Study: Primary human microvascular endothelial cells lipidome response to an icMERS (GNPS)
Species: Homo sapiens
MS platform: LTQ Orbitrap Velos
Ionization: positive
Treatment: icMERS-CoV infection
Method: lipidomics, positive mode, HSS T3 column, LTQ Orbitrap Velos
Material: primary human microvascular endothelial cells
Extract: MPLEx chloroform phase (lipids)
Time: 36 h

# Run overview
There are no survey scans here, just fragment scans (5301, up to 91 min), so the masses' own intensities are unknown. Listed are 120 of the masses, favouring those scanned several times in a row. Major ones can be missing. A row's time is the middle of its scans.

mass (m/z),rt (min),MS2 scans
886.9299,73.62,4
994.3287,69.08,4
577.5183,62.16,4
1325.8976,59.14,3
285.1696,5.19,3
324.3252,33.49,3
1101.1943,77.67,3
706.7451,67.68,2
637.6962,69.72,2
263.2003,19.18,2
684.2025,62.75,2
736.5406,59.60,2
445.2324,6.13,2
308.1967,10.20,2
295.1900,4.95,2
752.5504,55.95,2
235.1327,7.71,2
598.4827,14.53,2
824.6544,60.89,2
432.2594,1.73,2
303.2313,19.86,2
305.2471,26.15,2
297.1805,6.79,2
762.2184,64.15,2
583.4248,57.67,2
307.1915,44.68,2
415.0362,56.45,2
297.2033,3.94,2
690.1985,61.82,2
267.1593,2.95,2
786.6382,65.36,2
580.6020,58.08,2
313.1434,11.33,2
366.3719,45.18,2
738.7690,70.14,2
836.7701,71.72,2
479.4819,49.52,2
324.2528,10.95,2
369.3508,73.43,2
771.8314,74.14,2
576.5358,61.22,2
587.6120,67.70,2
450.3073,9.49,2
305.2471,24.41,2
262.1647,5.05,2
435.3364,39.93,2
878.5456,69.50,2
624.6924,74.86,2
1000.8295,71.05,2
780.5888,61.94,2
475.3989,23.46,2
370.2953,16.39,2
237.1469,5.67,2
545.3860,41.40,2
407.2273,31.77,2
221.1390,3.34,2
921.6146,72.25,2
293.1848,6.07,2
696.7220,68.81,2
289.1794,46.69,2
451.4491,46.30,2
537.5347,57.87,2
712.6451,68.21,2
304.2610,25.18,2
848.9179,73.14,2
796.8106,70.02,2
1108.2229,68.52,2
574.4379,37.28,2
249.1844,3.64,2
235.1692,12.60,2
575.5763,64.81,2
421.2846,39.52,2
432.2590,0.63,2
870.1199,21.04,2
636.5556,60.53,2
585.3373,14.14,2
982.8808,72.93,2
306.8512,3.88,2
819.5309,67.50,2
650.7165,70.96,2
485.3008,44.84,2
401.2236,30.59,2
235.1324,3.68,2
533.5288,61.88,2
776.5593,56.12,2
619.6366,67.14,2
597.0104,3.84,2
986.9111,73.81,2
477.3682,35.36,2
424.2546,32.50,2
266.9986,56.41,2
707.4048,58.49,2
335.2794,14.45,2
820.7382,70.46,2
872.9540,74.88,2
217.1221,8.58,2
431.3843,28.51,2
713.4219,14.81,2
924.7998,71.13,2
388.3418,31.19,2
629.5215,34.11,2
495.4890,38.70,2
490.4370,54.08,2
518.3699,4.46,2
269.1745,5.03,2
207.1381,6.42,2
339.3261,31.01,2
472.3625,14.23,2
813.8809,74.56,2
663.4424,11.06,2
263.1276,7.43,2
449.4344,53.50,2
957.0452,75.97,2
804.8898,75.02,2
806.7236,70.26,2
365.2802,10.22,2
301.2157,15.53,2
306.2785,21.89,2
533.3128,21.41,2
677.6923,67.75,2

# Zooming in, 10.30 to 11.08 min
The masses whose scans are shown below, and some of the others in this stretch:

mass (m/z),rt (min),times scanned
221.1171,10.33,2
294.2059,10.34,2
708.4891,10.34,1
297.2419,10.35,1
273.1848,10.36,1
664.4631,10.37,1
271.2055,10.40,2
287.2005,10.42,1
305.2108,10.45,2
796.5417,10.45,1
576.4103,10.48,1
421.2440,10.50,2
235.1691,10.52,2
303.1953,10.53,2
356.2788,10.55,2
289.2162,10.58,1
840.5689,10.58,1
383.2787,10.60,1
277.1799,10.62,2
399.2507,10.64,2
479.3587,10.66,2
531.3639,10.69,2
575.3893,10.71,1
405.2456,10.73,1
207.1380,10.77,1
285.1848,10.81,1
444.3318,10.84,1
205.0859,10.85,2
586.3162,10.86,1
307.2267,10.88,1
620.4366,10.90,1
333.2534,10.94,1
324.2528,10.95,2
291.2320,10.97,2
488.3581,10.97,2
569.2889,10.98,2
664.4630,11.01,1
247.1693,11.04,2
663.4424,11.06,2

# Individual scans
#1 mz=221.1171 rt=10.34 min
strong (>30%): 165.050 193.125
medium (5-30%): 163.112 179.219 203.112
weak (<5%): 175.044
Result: Tentative composition C13H17O3+. Much of the strong signal is not assigned to this ion.

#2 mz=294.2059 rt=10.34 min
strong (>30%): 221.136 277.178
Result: The ion is C17H28NO3+. A better scan would help confirm this.

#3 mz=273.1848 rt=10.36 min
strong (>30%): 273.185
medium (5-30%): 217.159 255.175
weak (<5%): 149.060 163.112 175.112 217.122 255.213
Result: [M+H]+ of C18H24O2, probably Galaxolidone, CC1COC(=O)c2cc3c(cc21)C(C)(C)C(C)C3(C)C.
Structure candidates for C18H24O2 [M+H]+, most likely first:
  Galaxolidone, CC1COC(=O)c2cc3c(cc21)C(C)(C)C(C)C3(C)C 0.75
  COc1cc2c(cc1C)C(=O)C1C(C)(C)CCCC21C 0.05
  CC1CCC(C)C2=C1C(=O)C1=C(C2=O)C(C)CCC1C 0.04
  not listed 0.16
Fragment ions:
  273.185: C18H25O2+ precursor
  255.175: C18H23O+ (loss of H2O)
  217.159: C15H21O+ (loss of C3H4O)
  217.122: C14H17O2+ (loss of C4H8)
  175.112: C12H15O+ (loss of C6H10O)
  163.112: C11H15O+ (loss of C7H10O)
  149.060: C9H9O2+ (loss of C9H16)

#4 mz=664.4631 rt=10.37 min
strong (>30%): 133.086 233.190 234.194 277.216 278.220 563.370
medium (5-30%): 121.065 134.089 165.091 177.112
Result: [M+NH4]+ of C34H62O11; a weak lead is Oxtoxynol-10, CC(C)(C)CC(C)(C)c1ccc(OCCOCCOCCOCCOCCOCCOCCOCCOCCOCCO)cc1 or something close to it. Likely class: Benzene and substituted derivatives.
Structure candidates for C34H62O11 [M+NH4]+, most likely first:
  Oxtoxynol-10, CC(C)(C)CC(C)(C)c1ccc(OCCOCCOCCOCCOCCOCCOCCOCCOCCOCCO)cc1 0.36
  CCCCCCCCc1ccc(OCCOCCOCCOCCOCCOCCOCCOCCOCCOCCO)cc1 0.08
  CCCCCC(C)(C)c1ccc(OCCOCCOCCOCCOCCOCCOCCOCCOCCOCCO)cc1 0.05
  not listed 0.51
Fragment ions:
  277.216: C18H29O2+
  233.190: C16H25O+
  177.112: C8H17O4+
  165.091: C10H13O2+
  133.086: C6H13O3+
  121.065: C8H9O+

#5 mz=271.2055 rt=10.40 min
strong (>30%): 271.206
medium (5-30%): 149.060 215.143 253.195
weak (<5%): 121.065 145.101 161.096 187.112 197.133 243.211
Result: The ion is C19H27O+.
Fragment ions:
  271.206: C19H27O+ precursor
  253.195: C19H25+ (loss of H2O)
  243.211: C18H27+ (loss of CO)
  215.143: C15H19O+ (loss of C4H8)
  197.133: C15H17+ (loss of C4H10O)
  187.112: C13H15O+ (loss of C6H12)
  161.096: C11H13O+ (loss of C8H14)
  145.101: C11H13+ (loss of C8H14O)
  121.065: C8H9O+ (loss of C11H18)

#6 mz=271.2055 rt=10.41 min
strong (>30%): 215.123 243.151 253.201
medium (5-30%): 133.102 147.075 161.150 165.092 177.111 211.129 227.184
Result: The ion is C19H27O+. A better scan would help confirm this. Much of the strong signal is not assigned to this ion.

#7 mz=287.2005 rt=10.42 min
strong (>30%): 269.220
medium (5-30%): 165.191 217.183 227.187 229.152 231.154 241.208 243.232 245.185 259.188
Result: The ion is C19H27O2+. This ion alone may not settle the call. Much of the strong signal is not assigned to this ion.

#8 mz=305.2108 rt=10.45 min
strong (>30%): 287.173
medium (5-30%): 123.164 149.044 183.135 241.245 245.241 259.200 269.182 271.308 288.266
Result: The ion is C19H29O3+. A better scan would help confirm this. Much of the strong signal is not assigned to this ion.

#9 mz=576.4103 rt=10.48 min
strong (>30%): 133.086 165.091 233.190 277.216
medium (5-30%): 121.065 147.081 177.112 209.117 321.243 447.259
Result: Tentatively Anapoe-X-114, CC(C)(C)CC(C)(C)c1ccc(OCCOCCOCCOCCOCCOCCOCCOCCO)cc1 (C30H54O9, [M+NH4]+).
Structure candidates for C30H54O9 [M+NH4]+, most likely first:
  Anapoe-X-114, CC(C)(C)CC(C)(C)c1ccc(OCCOCCOCCOCCOCCOCCOCCOCCO)cc1 0.61
  not listed 0.39
Fragment ions:
  447.259: C22H39O9+ (loss of C8H19N)
  277.216: C18H29O2+
  233.190: C16H25O+
  209.117: C12H17O3+
  177.112: C8H17O4+
  165.091: C10H13O2+
  147.081: C10H11O+
  133.086: C6H13O3+
  121.065: C8H9O+

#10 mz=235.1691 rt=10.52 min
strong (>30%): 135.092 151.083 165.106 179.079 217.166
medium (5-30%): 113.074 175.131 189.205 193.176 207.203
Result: The ion is C15H23O2+. A better scan would help confirm this. Much of the strong signal is not assigned to this ion.

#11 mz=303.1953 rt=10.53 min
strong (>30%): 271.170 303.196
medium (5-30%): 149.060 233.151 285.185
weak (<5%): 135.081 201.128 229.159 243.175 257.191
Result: Likely formula C19H26O3 ([M+H]+, ion C19H27O3+).
Fragment ions:
  303.196: C19H27O3+ precursor
  285.185: C19H25O2+ (loss of H2O)
  271.170: C18H23O2+ (loss of CH4O)
  257.191: C18H25O+ (loss of CH2O2)
  243.175: C17H23O+ (loss of C2H4O2)
  229.159: C16H21O+ (loss of C3H6O2)
  201.128: C14H17O+ (loss of C5H10O2)
  149.060: C9H9O2+ (loss of C10H18O)
  135.081: C9H11O+ (loss of C10H16O2)

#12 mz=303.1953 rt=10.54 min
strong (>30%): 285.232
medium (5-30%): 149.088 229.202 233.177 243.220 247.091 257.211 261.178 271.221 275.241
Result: The ion is C19H27O3+. A better scan would help confirm this. Much of the strong signal is not assigned to this ion.

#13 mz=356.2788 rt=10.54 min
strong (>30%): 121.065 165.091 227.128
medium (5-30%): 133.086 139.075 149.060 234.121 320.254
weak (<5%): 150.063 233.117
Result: Tentatively CC(C)(C)CC(C)(C)c1ccc(OCCOCCOCCO)cc1 (C20H34O4, [M+NH4]+).
Structure candidates for C20H34O4 [M+NH4]+, most likely first:
  CC(C)(C)CC(C)(C)c1ccc(OCCOCCOCCO)cc1 0.51
  CCCCCC(C)(C)c1ccc(OCCOCCOCCO)cc1 0.06
  not listed 0.43
Fragment ions:
  227.128: C12H19O4+ (loss of C8H19N)
  165.091: C10H13O2+
  149.060: C9H9O2+
  139.075: C8H11O2+
  121.065: C8H9O+

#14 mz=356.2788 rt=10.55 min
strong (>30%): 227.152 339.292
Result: The ion is C20H38NO4+. A better scan would help confirm this.

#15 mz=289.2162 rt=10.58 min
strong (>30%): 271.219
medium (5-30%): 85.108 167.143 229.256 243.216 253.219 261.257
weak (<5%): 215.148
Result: Tentative composition C19H29O2+. A better scan would help confirm this. Much of the strong signal is not assigned to this ion.

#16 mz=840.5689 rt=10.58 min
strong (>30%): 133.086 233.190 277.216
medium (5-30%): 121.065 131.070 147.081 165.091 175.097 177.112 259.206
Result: Likely formula C42H78O15 ([M+NH4]+, ion C42H82NO15+).
Structure candidates for C42H78O15 [M+NH4]+, most likely first:
  Triton X-100.14, CC(C)(C)CC(C)(C)c1ccc(OCCOCCOCCOCCOCCOCCOCCOCCOCCOCCOCCOCCOCCOCCO)cc1 0.45
  CCCCCCCCc1ccc(OCCOCCOCCOCCOCCOCCOCCOCCOCCOCCOCCOCCOCCOCCO)cc1 0.15
  not listed 0.40
Fragment ions:
  277.216: C18H29O2+
  259.206: C18H27O+
  233.190: C16H25O+
  177.112: C8H17O4+
  175.097: C8H15O4+
  165.091: C10H13O2+
  147.081: C10H11O+
  133.086: C6H13O3+
  131.070: C6H11O3+
  121.065: C8H9O+

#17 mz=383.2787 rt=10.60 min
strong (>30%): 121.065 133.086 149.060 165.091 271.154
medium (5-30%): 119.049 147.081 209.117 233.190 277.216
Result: [M+H]+ of C22H38O5, probably Triton X-45(n=4), CC(C)(C)CC(C)(C)c1ccc(OCCOCCOCCOCCO)cc1.
Structure candidates for C22H38O5 [M+H]+, most likely first:
  Triton X-45(n=4), CC(C)(C)CC(C)(C)c1ccc(OCCOCCOCCOCCO)cc1 0.75
  not listed 0.25
Fragment ions:
  277.216: C18H29O2+ (*CCOCCOc1ccc(C(C)(C)CC(C)(C)C)cc1)
  271.154: C14H23O5+ (*c1ccc(OCCOCCOCCOCCO)cc1)
  233.190: C16H25O+ (*CCOc1ccc(C(C)(C)CC(C)(C)C)cc1)
  209.117: C12H17O3+ (loss of C10H22O2)
  165.091: C10H13O2+
  149.060: C9H9O2+
  147.081: C10H11O+
  121.065: C8H9O+
  119.049: C8H7O+

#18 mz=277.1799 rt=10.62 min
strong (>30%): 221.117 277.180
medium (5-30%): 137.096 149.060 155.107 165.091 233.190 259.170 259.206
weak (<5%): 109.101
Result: The ion is C17H25O3+.
Fragment ions:
  277.180: C17H25O3+ precursor
  259.170: C17H23O2+ (loss of H2O)
  233.190: C16H25O+ (loss of CO2)
  221.117: C13H17O3+ (loss of C4H8)
  165.091: C10H13O2+ (loss of C7H12O)
  155.107: C9H15O2+ (loss of C8H10O)
  149.060: C9H9O2+ (loss of C8H16O)
  137.096: C9H13O+ (loss of C8H12O2)
  109.101: C8H13+ (loss of C9H12O3)

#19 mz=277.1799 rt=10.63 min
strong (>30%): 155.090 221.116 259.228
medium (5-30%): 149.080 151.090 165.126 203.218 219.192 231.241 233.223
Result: The ion is C17H25O3+. A better scan would help confirm this. Much of the strong signal is not assigned to this ion.

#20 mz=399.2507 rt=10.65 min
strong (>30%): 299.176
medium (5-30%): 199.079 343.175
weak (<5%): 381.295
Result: [M+H]+ of C18H39O7P, probably Tri(butoxyethyl)phosphate, CCCCOCCOP(=O)(OCCOCCCC)OCCOCCCC. A better scan would help confirm this.
Structure candidates for C18H39O7P [M+H]+, most likely first:
  Tri(butoxyethyl)phosphate, CCCCOCCOP(=O)(OCCOCCCC)OCCOCCCC 0.85
  not listed 0.15
Fragment ions:
  299.176: C16H28O3P+

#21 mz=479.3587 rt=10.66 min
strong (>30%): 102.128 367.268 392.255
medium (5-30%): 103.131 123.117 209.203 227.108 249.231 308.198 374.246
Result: Fragments with one fitting formula: 123.117 C9H15+, 102.128 C6H16N+.

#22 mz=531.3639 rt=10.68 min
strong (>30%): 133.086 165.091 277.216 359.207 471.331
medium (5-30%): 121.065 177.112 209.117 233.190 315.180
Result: Tentative composition C27H51N2O8+.
Structure candidates for C27H47NO8 [M+NH4]+, most likely first:
  CC(C)(C)CC(C)(C)c1ccc(OCCOCCOCCOCCOCCOCCOC(N)=O)cc1 (in silico) 0.20
  not listed 0.80
Fragment ions:
  471.331: C26H47O7+ (loss of CH4N2O)
  359.207: C18H31O7+ (loss of C9H20N2O)
  315.180: C16H27O6+
  277.216: C18H29O2+
  233.190: C16H25O+
  209.117: C12H17O3+
  165.091: C10H13O2+
  121.065: C8H9O+

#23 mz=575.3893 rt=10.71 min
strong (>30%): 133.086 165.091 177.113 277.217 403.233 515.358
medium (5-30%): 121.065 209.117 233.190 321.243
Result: Fragments with one fitting formula: 133.086 C6H13O3+, 121.065 C8H9O+. Often a marker: 133.086 (polyethylene glycol unit); isomers are possible.

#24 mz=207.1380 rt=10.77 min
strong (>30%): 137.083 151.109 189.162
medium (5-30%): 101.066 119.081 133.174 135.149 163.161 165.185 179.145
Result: The ion is C13H19O2+. A better scan would help confirm this. Much of the strong signal is not assigned to this ion.

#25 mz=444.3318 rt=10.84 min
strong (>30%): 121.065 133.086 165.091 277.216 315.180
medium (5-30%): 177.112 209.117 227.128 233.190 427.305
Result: [M+NH4]+ of C24H42O6, probably CC(C)(C)CC(C)(C)c1ccc(OCCOCCOCCOCCOCCO)cc1.
Structure candidates for C24H42O6 [M+NH4]+, most likely first:
  CC(C)(C)CC(C)(C)c1ccc(OCCOCCOCCOCCOCCO)cc1 0.71
  CCCCCC(C)(C)c1ccc(OCCOCCOCCOCCOCCO)cc1 0.04
  not listed 0.25
Fragment ions:
  427.305: C24H43O6+ (loss of NH3)
  315.180: C16H27O6+ (*c1ccc(OCCOCCOCCOCCOCCO)cc1)
  233.190: C16H25O+ (*CCOc1ccc(C(C)(C)CC(C)(C)C)cc1)
  227.128: C12H19O4+
  209.117: C12H17O3+
  165.091: C10H13O2+
  121.065: C8H9O+

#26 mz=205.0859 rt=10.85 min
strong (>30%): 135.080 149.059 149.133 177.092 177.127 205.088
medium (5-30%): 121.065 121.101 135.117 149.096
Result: Tentative composition C12H13O3+.

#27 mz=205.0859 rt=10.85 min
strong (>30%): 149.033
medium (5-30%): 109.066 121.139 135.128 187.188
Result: Tentative composition C12H13O3+. A better scan would help confirm this. Much of the strong signal is not assigned to this ion.

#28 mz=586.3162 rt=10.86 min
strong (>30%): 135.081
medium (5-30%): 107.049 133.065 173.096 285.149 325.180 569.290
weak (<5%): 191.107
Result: [M+NH4]+ of C36H40O6; a weak lead is CC(C)(c1ccc(O)cc1)c1ccc(OCC(O)COc2ccc(C(C)(C)c3ccc(OCC4CO4)cc3)cc2)cc1 or something close to it.
Structure candidates for C36H40O6 [M+NH4]+, most likely first:
  CC(C)(c1ccc(O)cc1)c1ccc(OCC(O)COc2ccc(C(C)(C)c3ccc(OCC4CO4)cc3)cc2)cc1 0.39
  CC1(C)c2ccc(cc2)OCC(O)COc2ccc(cc2)C(C)(C)c2ccc(cc2)OCC(O)COc2ccc1cc2 0.32
  not listed 0.29
Fragment ions:
  569.290: C36H41O6+ (loss of NH3)
  325.180: C21H25O3+
  285.149: C18H21O3+
  191.107: C12H15O2+
  173.096: C12H13O+
  135.081: C9H11O+
  133.065: C9H9O+
  107.049: C7H7O+

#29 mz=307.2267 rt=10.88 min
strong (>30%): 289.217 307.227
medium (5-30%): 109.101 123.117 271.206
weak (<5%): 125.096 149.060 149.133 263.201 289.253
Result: The ion is C19H31O3+.
Fragment ions:
  307.227: C19H31O3+ precursor
  289.217: C19H29O2+ (loss of H2O)
  271.206: C19H27O+ (loss of 2 H2O)
  263.201: C17H27O2+ (loss of C2H4O)
  149.133: C11H17+ (loss of C8H14O3)
  149.060: C9H9O2+ (loss of C10H22O)
  125.096: C8H13O+ (loss of C11H18O2)
  123.117: C9H15+ (loss of C10H16O3)
  109.101: C8H13+ (loss of C11H18O3)

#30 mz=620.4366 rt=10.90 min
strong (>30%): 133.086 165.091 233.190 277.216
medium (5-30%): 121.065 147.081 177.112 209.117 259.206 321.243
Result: Likely formula C32H58O10 ([M+NH4]+, ion C32H62NO10+). Likely class: Benzene and substituted derivatives.
Structure candidates for C32H58O10 [M+NH4]+, most likely first:
  Igepal CA, CC(C)(C)CC(C)(C)c1ccc(OCCOCCOCCOCCOCCOCCOCCOCCOCCO)cc1 0.44
  CCCCCCCCc1ccc(OCCOCCOCCOCCOCCOCCOCCOCCOCCO)cc1 0.14
  not listed 0.42
Fragment ions:
  321.243: C20H33O3+
  277.216: C18H29O2+
  259.206: C18H27O+
  233.190: C16H25O+
  209.117: C12H17O3+
  177.112: C8H17O4+
  165.091: C10H13O2+
  147.081: C10H11O+
  133.086: C6H13O3+
  121.065: C8H9O+

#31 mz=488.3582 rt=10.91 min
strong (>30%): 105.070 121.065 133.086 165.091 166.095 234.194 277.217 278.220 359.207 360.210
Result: Tentatively CC(C)(C)CC(C)(C)c1ccc(OCCOCCOCCOCCOCCOCCO)cc1 (C26H46O7, [M+NH4]+).
Structure candidates for C26H46O7 [M+NH4]+, most likely first:
  CC(C)(C)CC(C)(C)c1ccc(OCCOCCOCCOCCOCCOCCO)cc1 0.64
  not listed 0.36
Fragment ions:
  359.207: C18H31O7+ (loss of C8H19N)
  165.091: C10H13O2+
  121.065: C8H9O+
  105.070: C8H9+

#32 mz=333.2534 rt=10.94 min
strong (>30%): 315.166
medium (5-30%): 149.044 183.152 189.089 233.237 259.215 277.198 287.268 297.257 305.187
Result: Tentative composition C20H33N2O2+. A better scan would help confirm this. Much of the strong signal is not assigned to this ion.

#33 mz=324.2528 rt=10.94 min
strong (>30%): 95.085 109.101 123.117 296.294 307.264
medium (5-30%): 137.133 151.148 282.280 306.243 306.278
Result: The ion is C19H34NO3+.
Fragment ions:
  306.243: C19H32NO2+ (loss of H2O)
  151.148: C11H19+ (loss of C8H15NO3)
  137.133: C10H17+ (loss of C9H17NO3)
  123.117: C9H15+
  109.101: C8H13+
  95.085: C7H11+

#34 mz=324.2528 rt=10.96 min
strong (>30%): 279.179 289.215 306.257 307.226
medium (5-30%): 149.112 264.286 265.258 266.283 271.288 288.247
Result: The ion is C19H34NO3+.

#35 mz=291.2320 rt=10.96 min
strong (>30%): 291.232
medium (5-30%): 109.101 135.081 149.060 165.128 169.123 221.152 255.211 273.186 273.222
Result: Likely formula C19H30O2 ([M+H]+, ion C19H31O2+).
Fragment ions:
  291.232: C19H31O2+ precursor
  273.222: C19H29O+ (loss of H2O)
  255.211: C19H27+ (loss of 2 H2O)
  169.123: C10H17O2+ (loss of C9H14)
  165.128: C11H17O+ (loss of C8H14O)
  149.060: C9H9O2+ (loss of C10H22)
  135.081: C9H11O+ (loss of C10H20O)
  109.101: C8H13+ (loss of C11H18O2)

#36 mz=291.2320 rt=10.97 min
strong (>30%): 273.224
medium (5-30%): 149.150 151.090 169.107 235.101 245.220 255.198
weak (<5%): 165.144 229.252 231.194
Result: Tentative composition C19H31O2+.

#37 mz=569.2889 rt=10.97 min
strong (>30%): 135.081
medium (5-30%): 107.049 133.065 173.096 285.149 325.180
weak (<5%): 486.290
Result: [M+H]+ of C36H40O6; a weak lead is CC(C)(c1ccc(O)cc1)c1ccc(OCC(O)COc2ccc(C(C)(C)c3ccc(OCC4CO4)cc3)cc2)cc1 or something close to it.
Fragment ions:
  325.180: C21H25O3+
  285.149: C18H21O3+
  173.096: C12H13O+
  135.081: C9H11O+
  133.065: C9H9O+
  107.049: C7H7O+

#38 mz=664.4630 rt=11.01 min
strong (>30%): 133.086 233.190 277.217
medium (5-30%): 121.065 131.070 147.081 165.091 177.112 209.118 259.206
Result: Likely formula C34H62O11 ([M+NH4]+, ion C34H66NO11+).
Structure candidates for C34H62O11 [M+NH4]+, most likely first:
  Oxtoxynol-10, CC(C)(C)CC(C)(C)c1ccc(OCCOCCOCCOCCOCCOCCOCCOCCOCCOCCO)cc1 0.47
  CCCCCCCCc1ccc(OCCOCCOCCOCCOCCOCCOCCOCCOCCOCCO)cc1 0.09
  CCCCCC(C)(C)c1ccc(OCCOCCOCCOCCOCCOCCOCCOCCOCCOCCO)cc1 0.03
  not listed 0.41
Fragment ions:
  277.217: C18H29O2+
  259.206: C18H27O+
  233.190: C16H25O+
  209.118: C12H17O3+
  177.112: C8H17O4+
  165.091: C10H13O2+
  147.081: C10H11O+
  133.086: C6H13O3+
  131.070: C6H11O3+
  121.065: C8H9O+

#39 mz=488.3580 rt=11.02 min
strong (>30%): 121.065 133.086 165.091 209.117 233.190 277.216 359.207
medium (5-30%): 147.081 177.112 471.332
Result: [M+NH4]+ of C26H46O7, probably CC(C)(C)CC(C)(C)c1ccc(OCCOCCOCCOCCOCCOCCO)cc1.
Structure candidates for C26H46O7 [M+NH4]+, most likely first:
  CC(C)(C)CC(C)(C)c1ccc(OCCOCCOCCOCCOCCOCCO)cc1 0.73
  not listed 0.27
Fragment ions:
  471.332: C26H47O7+ (loss of NH3)
  359.207: C18H31O7+ (*c1ccc(OCCOCCOCCOCCOCCOCCO)cc1)
  233.190: C16H25O+ (*CCOc1ccc(C(C)(C)CC(C)(C)C)cc1)
  209.117: C12H17O3+
  165.091: C10H13O2+
  147.081: C10H11O+
  121.065: C8H9O+

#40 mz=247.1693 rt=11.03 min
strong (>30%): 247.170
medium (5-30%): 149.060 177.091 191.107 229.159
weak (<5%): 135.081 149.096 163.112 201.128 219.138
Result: The ion is C16H23O2+.
Structure candidates for C16H22O2 [M+H]+, most likely first:
  3-(4-ethoxyphenyl)-2,2-diethylcyclobutan-1-one, CCOc1ccc(C2CC(=O)C2(CC)CC)cc1 0.10
  not listed 0.90
Fragment ions:
  247.170: C16H23O2+ precursor
  229.159: C16H21O+ (loss of H2O)
  219.138: C14H19O2+ (loss of C2H4)
  201.128: C14H17O+ (loss of C2H6O)
  191.107: C12H15O2+ (loss of C4H8)
  177.091: C11H13O2+ (loss of C5H10)
  163.112: C11H15O+ (loss of C5H8O)
  149.096: C10H13O+ (loss of C6H10O)
  149.060: C9H9O2+ (loss of C7H14)
  135.081: C9H11O+ (loss of C7H12O)

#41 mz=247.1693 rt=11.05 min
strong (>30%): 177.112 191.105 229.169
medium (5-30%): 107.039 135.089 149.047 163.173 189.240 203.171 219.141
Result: The ion is C16H23O2+. A better scan would help confirm this. Much of the strong signal is not assigned to this ion.

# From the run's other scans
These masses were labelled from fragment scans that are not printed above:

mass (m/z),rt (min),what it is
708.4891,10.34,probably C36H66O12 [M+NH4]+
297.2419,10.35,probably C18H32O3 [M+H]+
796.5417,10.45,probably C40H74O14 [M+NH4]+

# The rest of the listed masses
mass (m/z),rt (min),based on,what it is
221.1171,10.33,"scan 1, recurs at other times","tentatively C13H17O3+ (the spectrum may be mixed) (perhaps background, or a peak's tail)"
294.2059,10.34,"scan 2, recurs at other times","probably C17H28NO3+ (perhaps background, or a peak's tail)"
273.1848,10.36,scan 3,"likely Galaxolidone, C18H24O2 [M+H]+, usually a lab contaminant"
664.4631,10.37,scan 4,"tentatively Oxtoxynol-10 or an isomer, C34H62O11 [M+NH4]+, usually a lab contaminant"
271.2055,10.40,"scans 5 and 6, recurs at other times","C19H27O+ (perhaps background, or a peak's tail)"
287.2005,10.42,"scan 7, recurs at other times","probably C19H27O2+ (the spectrum may be mixed) (perhaps background, or a peak's tail)"
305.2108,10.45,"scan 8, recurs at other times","probably C19H29O3+ (the spectrum may be mixed) (perhaps background, or a peak's tail)"
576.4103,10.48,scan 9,"tentatively Anapoe-X-114, C30H54O9 [M+NH4]+, usually a lab contaminant"
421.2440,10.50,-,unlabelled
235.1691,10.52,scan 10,probably C15H23O2+ (the spectrum may be mixed)
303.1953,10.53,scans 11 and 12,probably C19H26O3 [M+H]+
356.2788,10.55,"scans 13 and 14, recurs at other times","tentatively CC(C)(C)CC(C)(C)c1ccc(OCCOCCOCCO)cc1, C20H34O4 [M+NH4]+, usually a lab contaminant (perhaps background, or a peak's tail)"
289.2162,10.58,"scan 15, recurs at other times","tentatively C19H29O2+ (the spectrum may be mixed) (perhaps background, or a peak's tail)"
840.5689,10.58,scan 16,probably C42H78O15 [M+NH4]+
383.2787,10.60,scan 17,"likely Triton X-45(n=4), C22H38O5 [M+H]+, usually a lab contaminant"
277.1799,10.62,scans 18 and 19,C17H25O3+
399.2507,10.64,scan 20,"likely Tri(butoxyethyl)phosphate, C18H39O7P [M+H]+, usually a lab contaminant"
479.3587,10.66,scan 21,unlabelled
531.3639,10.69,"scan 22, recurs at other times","tentatively C27H51N2O8+ (perhaps background, or a peak's tail)"
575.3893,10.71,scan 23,unlabelled
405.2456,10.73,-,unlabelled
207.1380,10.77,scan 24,probably C13H19O2+ (the spectrum may be mixed)
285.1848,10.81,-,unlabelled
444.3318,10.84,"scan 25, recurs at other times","likely CC(C)(C)CC(C)(C)c1ccc(OCCOCCOCCOCCOCCO)cc1, C24H42O6 [M+NH4]+, usually a lab contaminant (perhaps background, or a peak's tail)"
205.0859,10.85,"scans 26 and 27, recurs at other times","tentatively C12H13O3+ (perhaps background, or a peak's tail)"
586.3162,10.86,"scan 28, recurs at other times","tentatively CC(C)(c1ccc(O)cc1)c1ccc(OCC(O)COc2ccc(C(C)(C)c3ccc(OCC4CO4)cc3)cc2)cc1 or an isomer, C36H40O6 [M+NH4]+, usually a lab contaminant (perhaps background, or a peak's tail)"
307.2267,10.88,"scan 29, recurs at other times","C19H31O3+ (perhaps background, or a peak's tail)"
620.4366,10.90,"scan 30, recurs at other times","probably C32H58O10 [M+NH4]+ (perhaps background, or a peak's tail)"
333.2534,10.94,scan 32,tentatively C20H33N2O2+ (the spectrum may be mixed)
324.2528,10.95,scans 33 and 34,C19H34NO3+
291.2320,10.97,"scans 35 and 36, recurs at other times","probably C19H30O2 [M+H]+ (perhaps background, or a peak's tail)"
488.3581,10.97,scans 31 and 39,"likely CC(C)(C)CC(C)(C)c1ccc(OCCOCCOCCOCCOCCOCCO)cc1, C26H46O7 [M+NH4]+, usually a lab contaminant"
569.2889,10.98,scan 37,"tentatively CC(C)(c1ccc(O)cc1)c1ccc(OCC(O)COc2ccc(C(C)(C)c3ccc(OCC4CO4)cc3)cc2)cc1 or an isomer, C36H40O6 [M+H]+, usually a lab contaminant"
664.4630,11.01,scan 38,probably C34H62O11 [M+NH4]+
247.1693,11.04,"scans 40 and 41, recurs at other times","C16H23O2+ (perhaps background, or a peak's tail)"
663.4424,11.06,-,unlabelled